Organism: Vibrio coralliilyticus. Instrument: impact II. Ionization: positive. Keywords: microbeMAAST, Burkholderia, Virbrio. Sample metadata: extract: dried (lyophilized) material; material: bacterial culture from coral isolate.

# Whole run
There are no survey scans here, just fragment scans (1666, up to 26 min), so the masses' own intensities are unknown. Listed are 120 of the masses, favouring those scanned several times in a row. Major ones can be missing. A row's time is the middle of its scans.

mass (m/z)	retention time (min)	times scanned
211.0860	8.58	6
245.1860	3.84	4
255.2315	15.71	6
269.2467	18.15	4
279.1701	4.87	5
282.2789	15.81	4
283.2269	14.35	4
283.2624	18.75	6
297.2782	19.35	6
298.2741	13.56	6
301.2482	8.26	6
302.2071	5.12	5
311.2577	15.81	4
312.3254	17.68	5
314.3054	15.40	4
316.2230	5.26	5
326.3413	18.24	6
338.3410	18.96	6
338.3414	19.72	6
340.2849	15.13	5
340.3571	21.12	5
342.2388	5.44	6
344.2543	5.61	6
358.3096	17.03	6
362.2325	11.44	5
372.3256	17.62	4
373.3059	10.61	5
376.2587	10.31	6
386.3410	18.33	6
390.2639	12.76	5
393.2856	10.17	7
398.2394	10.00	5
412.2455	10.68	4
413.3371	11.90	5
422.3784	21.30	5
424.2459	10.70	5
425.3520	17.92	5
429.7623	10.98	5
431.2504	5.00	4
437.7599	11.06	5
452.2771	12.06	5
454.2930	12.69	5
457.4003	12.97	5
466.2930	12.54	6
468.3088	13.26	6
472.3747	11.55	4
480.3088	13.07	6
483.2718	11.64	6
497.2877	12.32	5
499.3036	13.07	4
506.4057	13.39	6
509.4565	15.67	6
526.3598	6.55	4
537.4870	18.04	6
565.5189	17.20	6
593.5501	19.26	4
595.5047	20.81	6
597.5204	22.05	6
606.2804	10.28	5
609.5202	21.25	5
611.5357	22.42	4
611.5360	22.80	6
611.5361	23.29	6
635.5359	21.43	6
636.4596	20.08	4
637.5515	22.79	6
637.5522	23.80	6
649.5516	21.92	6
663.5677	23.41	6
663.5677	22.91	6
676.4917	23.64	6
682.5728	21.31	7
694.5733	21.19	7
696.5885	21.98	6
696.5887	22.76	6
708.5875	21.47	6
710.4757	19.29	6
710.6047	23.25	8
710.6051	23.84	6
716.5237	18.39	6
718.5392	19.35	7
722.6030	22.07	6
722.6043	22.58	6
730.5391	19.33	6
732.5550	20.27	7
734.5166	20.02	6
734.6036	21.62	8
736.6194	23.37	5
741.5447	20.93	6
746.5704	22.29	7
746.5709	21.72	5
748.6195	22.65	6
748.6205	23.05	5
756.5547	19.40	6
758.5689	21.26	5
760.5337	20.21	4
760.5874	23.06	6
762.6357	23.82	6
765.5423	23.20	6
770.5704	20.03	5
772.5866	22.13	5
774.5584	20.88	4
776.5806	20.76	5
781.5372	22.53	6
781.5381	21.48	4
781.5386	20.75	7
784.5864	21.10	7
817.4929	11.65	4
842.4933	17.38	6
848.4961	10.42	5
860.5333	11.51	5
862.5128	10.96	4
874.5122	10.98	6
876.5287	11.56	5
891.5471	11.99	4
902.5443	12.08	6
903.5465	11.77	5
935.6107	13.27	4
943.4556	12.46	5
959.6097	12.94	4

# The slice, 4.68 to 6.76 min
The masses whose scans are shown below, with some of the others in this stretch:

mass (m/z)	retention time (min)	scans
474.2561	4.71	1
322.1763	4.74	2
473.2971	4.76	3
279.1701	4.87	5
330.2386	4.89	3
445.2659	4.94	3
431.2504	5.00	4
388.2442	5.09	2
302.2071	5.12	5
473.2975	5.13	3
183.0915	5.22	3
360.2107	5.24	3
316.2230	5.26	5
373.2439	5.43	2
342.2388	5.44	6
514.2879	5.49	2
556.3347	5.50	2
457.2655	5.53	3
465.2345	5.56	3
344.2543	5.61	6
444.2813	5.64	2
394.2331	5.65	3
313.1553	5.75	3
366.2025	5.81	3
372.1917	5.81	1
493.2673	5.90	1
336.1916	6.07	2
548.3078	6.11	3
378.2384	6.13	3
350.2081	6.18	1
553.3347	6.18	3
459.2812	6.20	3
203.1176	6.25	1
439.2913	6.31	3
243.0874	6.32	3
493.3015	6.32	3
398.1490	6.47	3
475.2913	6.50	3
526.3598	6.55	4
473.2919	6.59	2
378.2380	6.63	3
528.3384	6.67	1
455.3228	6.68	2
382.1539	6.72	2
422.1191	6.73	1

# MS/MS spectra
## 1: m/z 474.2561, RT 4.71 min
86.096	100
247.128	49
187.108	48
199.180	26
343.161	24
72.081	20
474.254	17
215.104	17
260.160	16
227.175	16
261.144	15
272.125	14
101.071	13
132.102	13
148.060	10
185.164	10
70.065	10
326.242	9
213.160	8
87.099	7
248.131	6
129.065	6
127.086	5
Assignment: Ion formula probably C20H36N5O8+. The call may need more than this one scan.
Annotated peaks: 70.065 C4H8N+; 72.081 C4H10N+; 86.096 C5H12N+; 101.071 C4H9N2O+; 127.086 C6H11N2O+; 129.065 C5H9N2O2+; 132.102 C6H14NO2+; 185.164 C10H21N2O+; 187.108 C8H15N2O3+; 199.180 C11H23N2O+; 213.160 C11H21N2O2+; 215.104 C12H13N3O+•; 227.175 C12H23N2O2+; 247.128 C10H19N2O5+; 260.160 C11H22N3O4+; 261.144 C11H21N2O5+; 272.125 C13H20O6+•; 326.242 C17H32N3O3+; 343.161 C14H23N4O6+; 474.254 C20H36N5O8+ (precursor)

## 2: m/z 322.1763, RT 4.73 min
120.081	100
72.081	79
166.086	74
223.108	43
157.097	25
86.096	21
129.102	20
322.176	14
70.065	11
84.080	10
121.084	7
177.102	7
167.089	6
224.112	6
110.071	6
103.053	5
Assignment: Tentatively Val-Gly-Phe, CC(C)C(N)C(=O)NCC(=O)NC(Cc1ccccc1)C(=O)O or a related isomer (C16H23N3O4, [M+H]+). Class: Polypeptides.
Annotated peaks: 70.065 C4H8N+; 72.081 C4H10N+; 84.080 C5H10N+; 86.096 C5H12N+; 103.053 C8H7+; 110.071 C5H8N3+; 120.081 C8H10N+; 129.102 C6H13N2O+; 157.097 C7H13N2O2+; 166.086 C9H12NO2+; 177.102 C10H13N2O+; 223.108 C11H15N2O3+ (C5H9NO lost); 322.176 C16H24N3O4+ (precursor)

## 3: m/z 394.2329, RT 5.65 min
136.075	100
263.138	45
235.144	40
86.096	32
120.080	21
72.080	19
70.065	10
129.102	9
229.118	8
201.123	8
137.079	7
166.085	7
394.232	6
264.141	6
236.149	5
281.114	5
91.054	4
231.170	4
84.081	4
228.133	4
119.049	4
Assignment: Likely formula C20H31N3O5 ([M+H]+, ion C20H32N3O5+).
Annotated peaks: 70.065 C4H8N+; 72.080 C4H10N+; 86.096 C5H12N+; 91.054 C7H7+; 120.080 C8H10N+; 129.102 C6H13N2O+; 136.075 C8H10NO+; 166.085 C9H12NO2+; 201.123 C9H17N2O3+; 229.118 C10H17N2O4+; 235.144 C13H19N2O2+; 263.138 C14H19N2O3+; 394.232 C20H32N3O5+ (precursor)
Possible structures for C20H31N3O5 [M+H]+ (probability): 0.07 Tyr-Val-Leu, CC(C)CC(NC(=O)C(NC(=O)C(N)Cc1ccc(O)cc1)C(C)C)C(=O)O; 0.03 Val-Tyr-Ile, CCC(C)C(NC(=O)C(Cc1ccc(O)cc1)NC(=O)C(N)C(C)C)C(=O)O; 0.90 something else

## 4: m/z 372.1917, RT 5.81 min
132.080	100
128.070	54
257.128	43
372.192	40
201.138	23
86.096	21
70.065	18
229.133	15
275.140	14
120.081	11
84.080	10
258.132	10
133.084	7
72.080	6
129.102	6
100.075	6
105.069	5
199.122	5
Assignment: Likely formula C20H25N3O4 ([M+H]+, ion C20H26N3O4+). Class: Carboxylic acids and derivatives.
Annotated peaks: 70.065 C4H8N+; 72.080 C4H10N+; 84.080 C5H10N+; 86.096 C5H12N+; 100.075 C5H10NO+; 105.069 C8H9+; 120.081 C8H10N+; 128.070 C6H10NO2+; 129.102 C6H13N2O+; 132.080 C9H10N+; 199.122 C13H15N2+; 201.138 C13H17N2+; 229.133 C14H17N2O+; 257.128 C15H17N2O2+; 275.140 C18H17N3+•; 372.192 C20H26N3O4+ (precursor)

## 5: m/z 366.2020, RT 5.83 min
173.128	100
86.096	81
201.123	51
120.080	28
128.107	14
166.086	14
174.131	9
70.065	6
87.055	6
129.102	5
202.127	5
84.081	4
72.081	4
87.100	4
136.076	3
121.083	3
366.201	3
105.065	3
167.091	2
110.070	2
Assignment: Tentatively Ser-Leu-Phe, CC(C)CC(NC(=O)C(N)CO)C(=O)NC(Cc1ccccc1)C(=O)O or a related isomer (C18H27N3O5, [M+H]+). Class: Polypeptides.
Annotated peaks: 70.065 C4H8N+; 84.081 C5H10N+; 86.096 C5H12N+; 87.055 C3H7N2O+; 120.080 C8H10N+; 128.107 C7H14NO+; 129.102 C6H13N2O+; 166.086 C9H12NO2+; 173.128 C8H17N2O2+; 201.123 C9H17N2O3+; 366.201 C18H28N3O5+ (precursor)
Possible structures for C18H27N3O5 [M+H]+ (probability): 0.26 Ser-Leu-Phe, CC(C)CC(NC(=O)C(N)CO)C(=O)NC(Cc1ccccc1)C(=O)O; 0.07 Ser-Ile-Phe, CCC(C)C(NC(=O)C(N)CO)C(=O)NC(Cc1ccccc1)C(=O)O; 0.67 something else

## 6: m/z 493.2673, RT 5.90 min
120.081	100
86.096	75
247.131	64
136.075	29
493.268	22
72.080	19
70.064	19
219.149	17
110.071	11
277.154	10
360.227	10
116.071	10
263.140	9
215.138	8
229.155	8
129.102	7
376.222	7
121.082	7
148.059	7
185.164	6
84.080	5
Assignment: Fragments with one fitting formula: 136.075 C8H10NO+, 129.102 C6H13N2O+, 120.081 C8H10N+, 110.071 C5H8N3+, 86.096 C5H12N+, 84.080 C5H10N+, 72.080 C4H10N+, 70.064 C4H8N+.

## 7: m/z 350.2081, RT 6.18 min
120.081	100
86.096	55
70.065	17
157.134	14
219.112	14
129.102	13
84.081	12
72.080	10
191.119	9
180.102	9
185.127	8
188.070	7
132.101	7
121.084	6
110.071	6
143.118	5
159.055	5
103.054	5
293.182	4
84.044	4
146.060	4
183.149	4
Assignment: Likely formula C18H27N3O4 ([M+H]+, ion C18H28N3O4+).
Annotated peaks: 70.065 C4H8N+; 72.080 C4H10N+; 84.044 C4H6NO+; 84.081 C5H10N+; 86.096 C5H12N+; 103.054 C8H7+; 110.071 C5H8N3+; 120.081 C8H10N+; 129.102 C6H13N2O+; 132.101 C6H14NO2+; 143.118 C7H15N2O+; 159.055 C9H7N2O+; 180.102 C10H14NO2+; 185.127 C9H17N2O2+; 188.070 C11H10NO2+; 219.112 C12H15N2O2+
Possible structures for C18H27N3O4 [M+H]+ (probability): 0.16 Ala-Phe-Leu, CC(C)CC(NC(=O)C(Cc1ccccc1)NC(=O)C(C)N)C(=O)O; 0.12 Ala-Phe-Ile, CCC(C)C(NC(=O)C(Cc1ccccc1)NC(=O)C(C)N)C(=O)O; 0.72 something else

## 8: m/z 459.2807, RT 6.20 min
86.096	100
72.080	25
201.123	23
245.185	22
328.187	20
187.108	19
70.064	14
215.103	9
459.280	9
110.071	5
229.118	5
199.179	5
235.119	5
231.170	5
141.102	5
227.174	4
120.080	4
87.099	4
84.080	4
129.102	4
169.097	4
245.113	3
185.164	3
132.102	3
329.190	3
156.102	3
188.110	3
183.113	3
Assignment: Tentatively CCC(C)C(N)C(=O)NC(CC(C)C)C(=O)NC(CC(=O)O)C(=O)NC(C(=O)O)C(C)C or a related isomer (C21H38N4O7, [M+H]+). Class: Polypeptides.
Annotated peaks: 70.064 C4H8N+; 72.080 C4H10N+; 84.080 C5H10N+; 86.096 C5H12N+; 110.071 C5H8N3+; 120.080 C8H10N+; 141.102 C7H13N2O+; 187.108 C8H15N2O3+; 199.179 C11H23N2O+; 201.123 C9H17N2O3+; 215.103 C9H15N2O4+; 227.174 C12H23N2O2+; 229.118 C10H17N2O4+; 231.170 C11H23N2O3+; 235.119 C11H15N4O2+; 245.185 C12H25N2O3+; 328.187 C15H26N3O5+; 459.280 C21H39N4O7+ (precursor)

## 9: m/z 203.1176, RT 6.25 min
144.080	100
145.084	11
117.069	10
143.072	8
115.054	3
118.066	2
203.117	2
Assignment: [M+H]+ of N-Acetyltryptamine (C12H14N2O); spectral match. CC(=O)NCCc1c[nH]c2ccccc12. Compound class: Organoheterocyclic compounds > Indoles and derivatives.
Annotated peaks: 115.054 C9H7+ (C3H8N2O lost); 117.069 C9H9+ (C3H6N2O lost); 118.066 C8H8N+ (*c1c[nH]c2ccccc12); 144.080 C10H10N+ (*CCc1c[nH]c2ccccc12); 203.117 C12H15N2O+ (precursor)

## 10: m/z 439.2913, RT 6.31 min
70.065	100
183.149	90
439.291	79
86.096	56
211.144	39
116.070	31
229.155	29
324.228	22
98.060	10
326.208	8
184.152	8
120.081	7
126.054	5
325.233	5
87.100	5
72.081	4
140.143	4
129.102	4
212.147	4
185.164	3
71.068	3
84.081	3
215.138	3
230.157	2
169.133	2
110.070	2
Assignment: Likely formula C22H38N4O5 ([M+H]+, ion C22H39N4O5+). Class: Polypeptides.
Annotated peaks: 70.065 C4H8N+; 72.081 C4H10N+; 86.096 C5H12N+; 98.060 C5H8NO+; 116.070 C5H10NO2+; 120.081 C8H10N+; 126.054 C6H8NO2+; 140.143 C9H18N+; 183.149 C10H19N2O+; 211.144 C11H19N2O2+; 229.155 C11H21N2O3+; 324.228 C17H30N3O3+; 439.291 C22H39N4O5+ (precursor)
Possible structures for C22H38N4O5 [M+H]+ (probability): 0.04 CC(C)CC(N)C(=O)N1CCCC1C(=O)N1CCCC1C(=O)NC(CC(C)C)C(=O)O; 0.04 CCC(C)C(NC(=O)C1CCCN1C(=O)C1CCCN1C(=O)C(N)CC(C)C)C(=O)O (in silico); 0.03 CCC(C)C(N)C(=O)N1CCCC1C(=O)N1CCCC1C(=O)NC(C(=O)O)C(C)CC (in silico); 0.03 CCC(C)C(N)C(=O)N1CCCC1C(=O)N1CCCC1C(=O)NC(CC(C)C)C(=O)O (in silico); 0.86 something else

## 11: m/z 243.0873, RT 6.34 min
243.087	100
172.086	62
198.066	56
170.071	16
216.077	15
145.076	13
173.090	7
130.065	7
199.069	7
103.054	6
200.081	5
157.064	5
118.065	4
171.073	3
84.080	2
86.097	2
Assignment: Level 2: lumichrome | C12H10N4O2 | [M+H]+ | Cc1cc2nc3[nH]c(=O)[nH]c(=O)c3nc2cc1C. Belongs to Organoheterocyclic compounds / Pteridines and derivatives.
Annotated peaks: 103.054 C8H7+; 118.065 C8H8N+; 130.065 C9H8N+; 145.076 C9H9N2+ (C3H2N2O2 lost); 170.071 C10H8N3+ (C2H3NO2 lost); 172.086 C10H10N3+ (C2HNO2 lost); 198.066 C11H8N3O+ (CH3NO lost); 200.081 C11H10N3O+ (HNCO lost); 216.077 C11H10N3O2+ (HCN lost); 243.087 C12H11N4O2+ (precursor)

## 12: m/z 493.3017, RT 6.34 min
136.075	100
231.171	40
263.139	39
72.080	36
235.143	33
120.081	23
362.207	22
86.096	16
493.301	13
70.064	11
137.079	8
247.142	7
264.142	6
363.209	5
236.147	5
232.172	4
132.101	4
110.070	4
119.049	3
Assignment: Likely formula C25H40N4O6 ([M+H]+, ion C25H41N4O6+).
Annotated peaks: 70.064 C4H8N+; 72.080 C4H10N+; 86.096 C5H12N+; 120.081 C8H10N+; 132.101 C6H14NO2+; 136.075 C8H10NO+; 231.171 C11H23N2O3+; 235.143 C13H19N2O2+; 263.139 C14H19N2O3+; 362.207 C19H28N3O4+; 493.301 C25H41N4O6+ (precursor)
Possible structures for C25H40N4O6 [M+H]+ (probability): 0.07 CCC(C)C(NC(=O)C(NC(=O)C(NC(=O)C(N)Cc1ccc(O)cc1)C(C)C)C(C)C)C(=O)O (in silico); 0.05 CC(C)CC(NC(=O)C(NC(=O)C(NC(=O)C(N)Cc1ccc(O)cc1)C(C)C)C(C)C)C(=O)O (in silico); 0.88 something else

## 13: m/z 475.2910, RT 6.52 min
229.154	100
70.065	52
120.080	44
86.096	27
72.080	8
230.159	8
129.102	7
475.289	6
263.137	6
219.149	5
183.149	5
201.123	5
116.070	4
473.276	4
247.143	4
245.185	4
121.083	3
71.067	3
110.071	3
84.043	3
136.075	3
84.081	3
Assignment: Likely formula C25H38N4O5 ([M+H]+, ion C25H39N4O5+). Class: Polypeptides.
Annotated peaks: 70.065 C4H8N+; 72.080 C4H10N+; 86.096 C5H12N+; 116.070 C5H10NO2+; 120.080 C8H10N+; 129.102 C6H13N2O+; 183.149 C10H19N2O+; 201.123 C9H17N2O3+; 219.149 C13H19N2O+; 229.154 C11H21N2O3+; 263.137 C14H19N2O3+; 475.289 C25H39N4O5+ (precursor)
Possible structures for C25H38N4O5 [M+H]+ (probability): 0.13 CCC(C)C(NC(=O)C1CCCN1C(=O)C(Cc1ccccc1)NC(=O)C(N)C(C)C)C(=O)O (in silico); 0.05 CC(C)CC(NC(=O)C1CCCN1C(=O)C(Cc1ccccc1)NC(=O)C(N)C(C)C)C(=O)O (in silico); 0.82 something else

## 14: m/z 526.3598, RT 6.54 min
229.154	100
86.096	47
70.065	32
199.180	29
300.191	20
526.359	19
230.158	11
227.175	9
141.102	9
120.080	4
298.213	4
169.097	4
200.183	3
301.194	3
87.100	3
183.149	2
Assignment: Likely formula C26H47N5O6 ([M+H]+, ion C26H48N5O6+). Class: Polypeptides.
Annotated peaks: 70.065 C4H8N+; 86.096 C5H12N+; 120.080 C8H10N+; 141.102 C7H13N2O+; 199.180 C11H23N2O+; 227.175 C12H23N2O2+; 229.154 C11H21N2O3+; 300.191 C14H26N3O4+; 526.359 C26H48N5O6+ (precursor)

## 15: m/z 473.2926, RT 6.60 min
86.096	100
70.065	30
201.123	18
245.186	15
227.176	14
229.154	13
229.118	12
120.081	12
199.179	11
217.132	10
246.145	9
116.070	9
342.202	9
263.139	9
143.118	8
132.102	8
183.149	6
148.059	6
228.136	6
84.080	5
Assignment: Fragments with one fitting formula: 132.102 C6H14NO2+, 120.081 C8H10N+, 116.070 C5H10NO2+, 86.096 C5H12N+, 84.080 C5H10N+, 70.065 C4H8N+.

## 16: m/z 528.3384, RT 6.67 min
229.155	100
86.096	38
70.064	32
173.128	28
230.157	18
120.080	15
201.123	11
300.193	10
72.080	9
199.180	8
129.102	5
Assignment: Likely formula C25H45N5O7 ([M+H]+, ion C25H46N5O7+). Class: Polypeptides.
Annotated peaks: 70.064 C4H8N+; 72.080 C4H10N+; 86.096 C5H12N+; 120.080 C8H10N+; 129.102 C6H13N2O+; 173.128 C8H17N2O2+; 199.180 C11H23N2O+; 201.123 C9H17N2O3+; 229.155 C11H21N2O3+

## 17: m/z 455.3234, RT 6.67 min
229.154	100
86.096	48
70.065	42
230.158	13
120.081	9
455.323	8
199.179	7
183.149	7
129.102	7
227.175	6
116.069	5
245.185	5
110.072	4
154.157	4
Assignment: The ion is C23H43N4O5+. Class: Polypeptides.
Annotated peaks: 70.065 C4H8N+; 86.096 C5H12N+; 110.072 C5H8N3+; 120.081 C8H10N+; 129.102 C6H13N2O+; 183.149 C10H19N2O+; 199.179 C11H23N2O+; 227.175 C12H23N2O2+; 229.154 C11H21N2O3+; 245.185 C12H25N2O3+; 455.323 C23H43N4O5+ (precursor)

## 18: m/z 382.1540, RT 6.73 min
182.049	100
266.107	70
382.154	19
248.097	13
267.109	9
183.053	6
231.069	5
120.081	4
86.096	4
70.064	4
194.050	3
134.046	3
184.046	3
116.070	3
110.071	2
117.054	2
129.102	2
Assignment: Likely formula C16H23N5O4S ([M+H]+, ion C16H24N5O4S+). Class: Purine nucleosides.
Annotated peaks: 86.096 C5H12N+; 120.081 C8H10N+; 182.049 C6H8N5S+; 231.069 C11H11N4S+; 266.107 C11H16N5OS+; 382.154 C16H24N5O4S+ (precursor)
Possible structures for C16H23N5O4S [M+H]+ (probability): 0.20 CSc1nc(NCC=C(C)CO)c2ncn(C3CC(O)C(CO)O3)c2n1 (in silico); 0.80 something else

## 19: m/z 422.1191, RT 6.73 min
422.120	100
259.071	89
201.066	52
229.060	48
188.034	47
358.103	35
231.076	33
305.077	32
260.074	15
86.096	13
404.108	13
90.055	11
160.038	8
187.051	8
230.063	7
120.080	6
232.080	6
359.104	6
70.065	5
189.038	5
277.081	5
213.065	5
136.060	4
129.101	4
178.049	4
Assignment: Likely formula C18H19N3O9 ([M+H]+, ion C18H20N3O9+).
Annotated peaks: 70.065 C4H8N+; 86.096 C5H12N+; 90.055 C3H8NO2+; 120.080 C8H10N+; 129.101 C6H13N2O+; 136.060 C4H10NO4+; 160.038 C9H6NO2+; 178.049 C9H8NO3+; 188.034 C10H6NO3+; 201.066 C11H9N2O2+; 213.065 C12H9N2O2+; 229.060 C12H9N2O3+; 231.076 C12H11N2O3+; 259.071 C13H11N2O4+; 277.081 C13H13N2O5+; 305.077 C14H13N2O6+; 358.103 C17H16N3O6+ (CH2O2 + H2O lost); 404.108 C18H18N3O8+ (H2O lost); 422.120 C18H20N3O9+ (precursor)

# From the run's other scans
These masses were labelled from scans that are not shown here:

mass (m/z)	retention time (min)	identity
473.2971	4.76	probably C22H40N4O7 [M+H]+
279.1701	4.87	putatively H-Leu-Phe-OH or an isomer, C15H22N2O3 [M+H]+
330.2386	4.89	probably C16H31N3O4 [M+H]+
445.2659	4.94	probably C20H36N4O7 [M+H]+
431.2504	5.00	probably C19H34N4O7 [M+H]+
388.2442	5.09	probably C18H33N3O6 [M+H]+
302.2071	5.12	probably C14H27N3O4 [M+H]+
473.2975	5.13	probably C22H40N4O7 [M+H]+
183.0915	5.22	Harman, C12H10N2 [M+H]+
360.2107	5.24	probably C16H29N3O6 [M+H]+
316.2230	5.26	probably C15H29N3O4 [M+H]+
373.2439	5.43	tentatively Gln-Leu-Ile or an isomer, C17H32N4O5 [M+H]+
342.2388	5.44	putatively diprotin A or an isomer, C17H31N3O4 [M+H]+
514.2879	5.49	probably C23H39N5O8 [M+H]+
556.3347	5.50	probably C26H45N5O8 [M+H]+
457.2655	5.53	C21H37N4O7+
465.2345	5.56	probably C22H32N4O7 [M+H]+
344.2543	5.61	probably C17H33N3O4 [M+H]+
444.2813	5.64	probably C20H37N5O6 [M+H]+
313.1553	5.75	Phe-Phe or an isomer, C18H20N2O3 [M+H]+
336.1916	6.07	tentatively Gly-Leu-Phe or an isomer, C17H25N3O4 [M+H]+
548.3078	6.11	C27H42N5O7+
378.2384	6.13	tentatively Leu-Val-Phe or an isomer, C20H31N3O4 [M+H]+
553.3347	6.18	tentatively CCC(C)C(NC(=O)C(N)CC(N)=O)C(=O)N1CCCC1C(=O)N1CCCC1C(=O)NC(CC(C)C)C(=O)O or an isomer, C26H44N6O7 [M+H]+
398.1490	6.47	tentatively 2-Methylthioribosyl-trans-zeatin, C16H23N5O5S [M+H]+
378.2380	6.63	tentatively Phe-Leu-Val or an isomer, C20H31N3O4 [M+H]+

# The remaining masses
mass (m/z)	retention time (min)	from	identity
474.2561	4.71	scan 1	tentatively C20H36N5O8+
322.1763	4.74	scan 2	tentatively Val-Gly-Phe or an isomer, C16H23N3O4 [M+H]+
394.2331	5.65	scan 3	probably C20H31N3O5 [M+H]+
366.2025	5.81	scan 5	tentatively Ser-Leu-Phe or an isomer, C18H27N3O5 [M+H]+
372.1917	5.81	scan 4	probably C20H25N3O4 [M+H]+
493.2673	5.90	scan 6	unlabelled
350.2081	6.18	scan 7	probably C18H27N3O4 [M+H]+
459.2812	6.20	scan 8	tentatively CCC(C)C(N)C(=O)NC(CC(C)C)C(=O)NC(CC(=O)O)C(=O)NC(C(=O)O)C(C)C or an isomer, C21H38N4O7 [M+H]+
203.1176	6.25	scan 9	putatively N-Acetyltryptamine, C12H14N2O [M+H]+
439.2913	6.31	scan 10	probably C22H38N4O5 [M+H]+
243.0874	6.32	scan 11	putatively lumichrome, C12H10N4O2 [M+H]+
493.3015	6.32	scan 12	probably C25H40N4O6 [M+H]+
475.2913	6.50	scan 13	probably C25H38N4O5 [M+H]+
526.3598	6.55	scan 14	probably C26H47N5O6 [M+H]+
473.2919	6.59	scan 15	unlabelled
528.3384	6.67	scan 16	probably C25H45N5O7 [M+H]+
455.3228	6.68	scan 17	C23H43N4O5+
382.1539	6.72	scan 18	probably C16H23N5O4S [M+H]+
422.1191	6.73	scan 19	probably C18H19N3O9 [M+H]+